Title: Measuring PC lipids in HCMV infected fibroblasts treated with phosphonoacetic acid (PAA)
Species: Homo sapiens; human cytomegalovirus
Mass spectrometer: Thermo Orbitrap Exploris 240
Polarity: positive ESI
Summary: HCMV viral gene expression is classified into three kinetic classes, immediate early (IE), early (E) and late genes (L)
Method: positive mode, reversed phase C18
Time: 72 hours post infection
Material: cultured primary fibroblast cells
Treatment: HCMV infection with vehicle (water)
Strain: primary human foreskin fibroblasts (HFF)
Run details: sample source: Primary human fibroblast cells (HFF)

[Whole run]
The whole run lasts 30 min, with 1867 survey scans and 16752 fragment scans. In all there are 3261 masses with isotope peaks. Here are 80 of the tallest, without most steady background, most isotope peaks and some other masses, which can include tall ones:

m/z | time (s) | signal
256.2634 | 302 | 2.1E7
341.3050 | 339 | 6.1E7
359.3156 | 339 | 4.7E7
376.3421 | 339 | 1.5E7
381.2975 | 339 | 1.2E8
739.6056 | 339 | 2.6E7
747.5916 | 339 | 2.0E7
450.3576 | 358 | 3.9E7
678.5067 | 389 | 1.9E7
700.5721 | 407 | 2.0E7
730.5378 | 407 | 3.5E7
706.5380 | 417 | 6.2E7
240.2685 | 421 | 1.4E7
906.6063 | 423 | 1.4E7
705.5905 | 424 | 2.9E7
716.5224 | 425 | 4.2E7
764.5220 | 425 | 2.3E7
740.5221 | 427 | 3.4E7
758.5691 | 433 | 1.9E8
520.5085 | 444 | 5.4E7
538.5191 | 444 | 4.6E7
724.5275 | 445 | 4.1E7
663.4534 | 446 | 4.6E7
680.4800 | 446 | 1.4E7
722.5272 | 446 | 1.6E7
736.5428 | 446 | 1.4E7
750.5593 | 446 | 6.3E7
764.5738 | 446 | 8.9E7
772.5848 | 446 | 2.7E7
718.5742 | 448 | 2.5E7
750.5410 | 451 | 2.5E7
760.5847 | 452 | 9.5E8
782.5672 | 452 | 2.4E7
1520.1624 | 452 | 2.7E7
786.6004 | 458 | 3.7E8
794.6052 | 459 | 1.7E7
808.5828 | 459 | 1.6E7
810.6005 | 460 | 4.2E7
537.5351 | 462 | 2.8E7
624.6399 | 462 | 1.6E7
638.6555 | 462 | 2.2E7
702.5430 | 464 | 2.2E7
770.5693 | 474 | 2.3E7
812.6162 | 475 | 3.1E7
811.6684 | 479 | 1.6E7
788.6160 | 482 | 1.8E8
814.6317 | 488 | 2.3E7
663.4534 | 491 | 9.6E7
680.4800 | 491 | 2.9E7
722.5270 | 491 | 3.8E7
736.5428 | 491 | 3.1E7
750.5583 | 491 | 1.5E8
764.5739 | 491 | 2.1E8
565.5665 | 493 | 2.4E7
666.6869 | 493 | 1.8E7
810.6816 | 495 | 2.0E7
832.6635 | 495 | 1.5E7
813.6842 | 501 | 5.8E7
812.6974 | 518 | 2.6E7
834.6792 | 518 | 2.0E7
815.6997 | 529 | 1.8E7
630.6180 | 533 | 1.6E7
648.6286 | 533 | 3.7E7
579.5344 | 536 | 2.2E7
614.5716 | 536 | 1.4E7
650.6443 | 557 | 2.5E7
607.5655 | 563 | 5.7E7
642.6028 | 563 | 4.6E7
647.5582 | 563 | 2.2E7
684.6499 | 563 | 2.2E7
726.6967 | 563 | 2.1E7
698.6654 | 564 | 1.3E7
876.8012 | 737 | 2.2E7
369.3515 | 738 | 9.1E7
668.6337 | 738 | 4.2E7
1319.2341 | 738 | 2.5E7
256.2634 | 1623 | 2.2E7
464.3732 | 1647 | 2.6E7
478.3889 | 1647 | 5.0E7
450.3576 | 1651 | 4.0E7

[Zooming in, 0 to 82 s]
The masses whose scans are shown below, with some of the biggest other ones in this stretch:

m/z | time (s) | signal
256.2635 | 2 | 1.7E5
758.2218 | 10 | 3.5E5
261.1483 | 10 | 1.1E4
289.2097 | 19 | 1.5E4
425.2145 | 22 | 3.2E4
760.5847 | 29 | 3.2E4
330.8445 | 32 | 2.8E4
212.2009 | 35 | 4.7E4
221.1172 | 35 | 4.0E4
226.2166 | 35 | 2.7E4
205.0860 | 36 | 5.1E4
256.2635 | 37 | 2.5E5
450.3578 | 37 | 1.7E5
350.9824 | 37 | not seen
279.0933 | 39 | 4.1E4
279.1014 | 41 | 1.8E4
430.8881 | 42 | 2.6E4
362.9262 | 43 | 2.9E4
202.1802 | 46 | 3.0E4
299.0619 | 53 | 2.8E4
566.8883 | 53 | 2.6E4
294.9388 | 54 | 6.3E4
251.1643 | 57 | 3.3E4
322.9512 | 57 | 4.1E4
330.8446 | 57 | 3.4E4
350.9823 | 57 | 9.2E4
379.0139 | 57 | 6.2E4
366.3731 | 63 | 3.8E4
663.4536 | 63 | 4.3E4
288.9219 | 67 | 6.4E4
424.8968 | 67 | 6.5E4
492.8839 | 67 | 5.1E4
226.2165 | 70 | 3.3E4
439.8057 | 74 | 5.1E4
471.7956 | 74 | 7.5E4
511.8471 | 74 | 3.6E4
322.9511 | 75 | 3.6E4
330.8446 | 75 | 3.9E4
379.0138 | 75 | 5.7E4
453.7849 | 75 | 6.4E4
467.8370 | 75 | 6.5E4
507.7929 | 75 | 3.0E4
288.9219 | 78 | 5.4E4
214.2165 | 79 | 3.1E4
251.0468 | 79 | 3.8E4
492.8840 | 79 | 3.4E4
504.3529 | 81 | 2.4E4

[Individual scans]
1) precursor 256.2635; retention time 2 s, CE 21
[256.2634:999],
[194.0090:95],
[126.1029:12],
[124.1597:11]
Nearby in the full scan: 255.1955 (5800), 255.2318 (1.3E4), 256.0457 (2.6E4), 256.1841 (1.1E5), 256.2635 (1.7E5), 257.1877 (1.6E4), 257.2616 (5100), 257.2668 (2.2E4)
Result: Tentative composition C16H34NO+.

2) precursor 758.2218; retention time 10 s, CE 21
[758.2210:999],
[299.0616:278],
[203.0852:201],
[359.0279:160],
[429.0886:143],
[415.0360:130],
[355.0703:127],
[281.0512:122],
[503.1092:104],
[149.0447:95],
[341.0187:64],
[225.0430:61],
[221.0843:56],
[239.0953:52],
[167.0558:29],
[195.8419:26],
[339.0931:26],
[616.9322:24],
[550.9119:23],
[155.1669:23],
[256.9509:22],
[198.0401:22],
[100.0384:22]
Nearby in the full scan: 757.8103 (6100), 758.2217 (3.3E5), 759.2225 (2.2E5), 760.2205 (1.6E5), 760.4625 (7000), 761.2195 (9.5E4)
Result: No annotation.

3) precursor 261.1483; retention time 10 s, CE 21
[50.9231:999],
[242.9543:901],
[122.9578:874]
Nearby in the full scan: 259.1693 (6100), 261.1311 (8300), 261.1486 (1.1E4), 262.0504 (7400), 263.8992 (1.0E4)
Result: Tentative composition C16H21O3+. This ion alone may not settle the call.

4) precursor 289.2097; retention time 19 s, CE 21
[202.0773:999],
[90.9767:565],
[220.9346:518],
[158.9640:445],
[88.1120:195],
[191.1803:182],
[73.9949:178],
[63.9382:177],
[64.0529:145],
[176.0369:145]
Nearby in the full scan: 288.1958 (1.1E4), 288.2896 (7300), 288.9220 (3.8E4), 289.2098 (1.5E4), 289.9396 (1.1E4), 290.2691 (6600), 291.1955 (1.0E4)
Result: Reads as inorganic or metal-containing ion. A better scan would help confirm this. The spectrum may be mixed.

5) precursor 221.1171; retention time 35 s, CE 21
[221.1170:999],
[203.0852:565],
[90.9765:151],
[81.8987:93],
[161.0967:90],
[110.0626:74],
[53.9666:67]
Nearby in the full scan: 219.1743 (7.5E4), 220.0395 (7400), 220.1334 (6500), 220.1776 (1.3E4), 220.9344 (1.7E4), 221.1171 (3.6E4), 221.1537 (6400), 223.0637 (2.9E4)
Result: Tentative composition C13H17O3+. Possibly formed in the source.

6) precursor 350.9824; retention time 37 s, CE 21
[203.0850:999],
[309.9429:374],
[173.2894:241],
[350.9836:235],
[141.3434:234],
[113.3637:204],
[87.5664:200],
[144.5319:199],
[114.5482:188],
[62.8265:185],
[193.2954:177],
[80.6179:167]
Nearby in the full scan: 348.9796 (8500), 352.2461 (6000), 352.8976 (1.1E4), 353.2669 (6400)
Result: Reads as inorganic or metal-containing ion. A better scan would help confirm this.

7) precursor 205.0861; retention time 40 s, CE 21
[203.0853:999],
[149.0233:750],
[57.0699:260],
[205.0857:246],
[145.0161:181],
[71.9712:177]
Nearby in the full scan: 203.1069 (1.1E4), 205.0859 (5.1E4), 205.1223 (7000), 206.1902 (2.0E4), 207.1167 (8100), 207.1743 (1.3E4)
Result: Tentative composition C12H13O3+.

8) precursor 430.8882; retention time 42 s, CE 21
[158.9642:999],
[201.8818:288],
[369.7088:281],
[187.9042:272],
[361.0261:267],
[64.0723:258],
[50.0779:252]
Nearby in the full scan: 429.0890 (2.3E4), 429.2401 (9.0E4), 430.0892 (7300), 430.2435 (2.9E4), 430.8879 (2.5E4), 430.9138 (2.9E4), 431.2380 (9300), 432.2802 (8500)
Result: Reads as inorganic or metal-containing ion. The spectrum may be mixed.

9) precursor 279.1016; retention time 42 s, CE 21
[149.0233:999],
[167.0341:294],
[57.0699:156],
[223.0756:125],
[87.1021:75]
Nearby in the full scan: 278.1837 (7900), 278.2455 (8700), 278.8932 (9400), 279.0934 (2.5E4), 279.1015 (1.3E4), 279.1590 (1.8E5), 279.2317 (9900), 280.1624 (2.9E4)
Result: Tentative formulas, best first: C18H15O3+ 0.67; C10H19N2O5S+ 0.14. If C18H15O3+: fragments: 223.0756 C15H11O2+, 149.0233 C8H5O3+. The spectrum may be mixed.

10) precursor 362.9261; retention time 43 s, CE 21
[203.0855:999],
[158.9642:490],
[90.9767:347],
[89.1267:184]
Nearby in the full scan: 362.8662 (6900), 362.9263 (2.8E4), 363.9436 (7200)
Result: Reads as salt cluster ion.

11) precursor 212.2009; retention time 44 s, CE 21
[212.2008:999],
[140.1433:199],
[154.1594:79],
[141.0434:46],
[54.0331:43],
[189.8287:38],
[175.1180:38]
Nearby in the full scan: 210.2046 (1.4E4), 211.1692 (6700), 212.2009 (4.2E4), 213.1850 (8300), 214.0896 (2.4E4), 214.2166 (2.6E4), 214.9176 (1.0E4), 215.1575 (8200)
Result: Likely formula C13H25NO ([M+H]+, ion C13H26NO+).
Fragment ions: m/z 212.2008 C13H26NO+ (precursor); m/z 154.1594 C10H20N+ (loss of C3H6O); m/z 140.1433 C9H18N+ (loss of C4H8O); m/z 54.0331 C3H4N+

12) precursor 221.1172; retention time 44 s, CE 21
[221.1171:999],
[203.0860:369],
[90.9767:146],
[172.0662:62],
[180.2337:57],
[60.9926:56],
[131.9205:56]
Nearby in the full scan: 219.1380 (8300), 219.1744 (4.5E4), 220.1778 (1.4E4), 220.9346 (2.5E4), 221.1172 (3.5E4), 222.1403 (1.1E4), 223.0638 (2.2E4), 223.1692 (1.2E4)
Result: Tentative composition C13H17O3+. A better scan would help confirm this.

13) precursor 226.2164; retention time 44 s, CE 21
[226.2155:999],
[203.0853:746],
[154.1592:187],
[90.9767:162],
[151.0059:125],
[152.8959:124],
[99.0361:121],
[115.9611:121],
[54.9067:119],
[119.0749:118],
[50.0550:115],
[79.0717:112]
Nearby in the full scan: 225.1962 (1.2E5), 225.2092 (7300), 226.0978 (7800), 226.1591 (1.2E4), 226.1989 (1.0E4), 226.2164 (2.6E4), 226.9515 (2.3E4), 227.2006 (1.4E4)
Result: Tentative composition C14H28NO+. A better scan would help confirm this. The spectrum may be mixed.

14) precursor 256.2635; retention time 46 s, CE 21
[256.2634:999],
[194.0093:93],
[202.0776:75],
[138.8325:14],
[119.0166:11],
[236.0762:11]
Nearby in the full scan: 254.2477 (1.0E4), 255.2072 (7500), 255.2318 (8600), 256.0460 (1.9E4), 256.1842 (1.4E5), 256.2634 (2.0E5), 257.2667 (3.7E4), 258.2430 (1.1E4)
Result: Tentative composition C16H34NO+.

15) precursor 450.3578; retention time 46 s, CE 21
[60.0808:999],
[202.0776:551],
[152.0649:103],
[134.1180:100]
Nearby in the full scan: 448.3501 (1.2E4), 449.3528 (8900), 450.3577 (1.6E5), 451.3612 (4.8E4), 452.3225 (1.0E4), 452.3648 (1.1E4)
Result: Tentative composition C27H48NO4+.
Fragment ions: m/z 134.1180 C6H16NO2+; m/z 60.0808 C3H10N+

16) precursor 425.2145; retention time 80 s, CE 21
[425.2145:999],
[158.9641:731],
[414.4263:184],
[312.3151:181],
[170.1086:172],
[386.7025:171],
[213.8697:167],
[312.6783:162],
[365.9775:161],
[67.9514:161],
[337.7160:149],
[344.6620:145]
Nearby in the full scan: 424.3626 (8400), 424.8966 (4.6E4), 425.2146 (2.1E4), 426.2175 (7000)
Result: Tentative composition C20H34NaO8+. This ion alone may not settle the call. Much of the strong signal is not assigned to this ion. The spectrum may be mixed.

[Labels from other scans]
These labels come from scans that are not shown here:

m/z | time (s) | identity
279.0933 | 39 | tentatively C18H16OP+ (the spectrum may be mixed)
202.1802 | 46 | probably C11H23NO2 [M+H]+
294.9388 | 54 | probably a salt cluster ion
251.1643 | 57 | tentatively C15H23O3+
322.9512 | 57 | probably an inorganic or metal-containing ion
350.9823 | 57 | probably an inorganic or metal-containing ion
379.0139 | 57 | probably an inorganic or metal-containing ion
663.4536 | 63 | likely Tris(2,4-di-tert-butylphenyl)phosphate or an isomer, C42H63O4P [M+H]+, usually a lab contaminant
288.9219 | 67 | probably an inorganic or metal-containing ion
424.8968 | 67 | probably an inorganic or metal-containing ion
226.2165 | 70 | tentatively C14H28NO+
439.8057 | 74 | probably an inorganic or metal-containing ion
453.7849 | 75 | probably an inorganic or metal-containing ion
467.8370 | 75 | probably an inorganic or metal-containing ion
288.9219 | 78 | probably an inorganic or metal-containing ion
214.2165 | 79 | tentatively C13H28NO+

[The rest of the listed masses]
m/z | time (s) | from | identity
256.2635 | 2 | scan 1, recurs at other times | tentatively C16H34NO+ (perhaps background, or a peak's tail)
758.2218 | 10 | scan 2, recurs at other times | unknown (perhaps background, or a peak's tail)
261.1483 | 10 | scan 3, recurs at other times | tentatively C16H21O3+ (perhaps background, or a peak's tail)
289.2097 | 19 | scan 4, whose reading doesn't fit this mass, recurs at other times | unknown (perhaps background, or a peak's tail)
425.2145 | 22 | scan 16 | tentatively C20H34NaO8+ (the spectrum may be mixed)
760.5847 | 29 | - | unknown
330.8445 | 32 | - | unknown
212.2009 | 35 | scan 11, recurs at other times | probably C13H25NO [M+H]+ (perhaps background, or a peak's tail)
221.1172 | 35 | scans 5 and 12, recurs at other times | tentatively C13H17O3+ (perhaps background, or a peak's tail)
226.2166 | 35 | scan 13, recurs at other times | tentatively C14H28NO+ (the spectrum may be mixed) (perhaps background, or a peak's tail)
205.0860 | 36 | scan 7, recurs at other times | tentatively C12H13O3+ (perhaps background, or a peak's tail)
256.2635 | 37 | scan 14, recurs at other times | tentatively C16H34NO+ (perhaps background, or a peak's tail)
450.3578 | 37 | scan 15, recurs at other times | tentatively C27H48NO4+ (perhaps background, or a peak's tail)
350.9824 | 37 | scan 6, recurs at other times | probably an inorganic or metal-containing ion (not in the survey scan, so doubtful) (perhaps background, or a peak's tail)
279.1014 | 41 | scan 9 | unknown
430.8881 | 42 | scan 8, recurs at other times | probably an inorganic or metal-containing ion (perhaps background, or a peak's tail)
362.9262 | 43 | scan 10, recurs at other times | probably a salt cluster ion (perhaps background, or a peak's tail)
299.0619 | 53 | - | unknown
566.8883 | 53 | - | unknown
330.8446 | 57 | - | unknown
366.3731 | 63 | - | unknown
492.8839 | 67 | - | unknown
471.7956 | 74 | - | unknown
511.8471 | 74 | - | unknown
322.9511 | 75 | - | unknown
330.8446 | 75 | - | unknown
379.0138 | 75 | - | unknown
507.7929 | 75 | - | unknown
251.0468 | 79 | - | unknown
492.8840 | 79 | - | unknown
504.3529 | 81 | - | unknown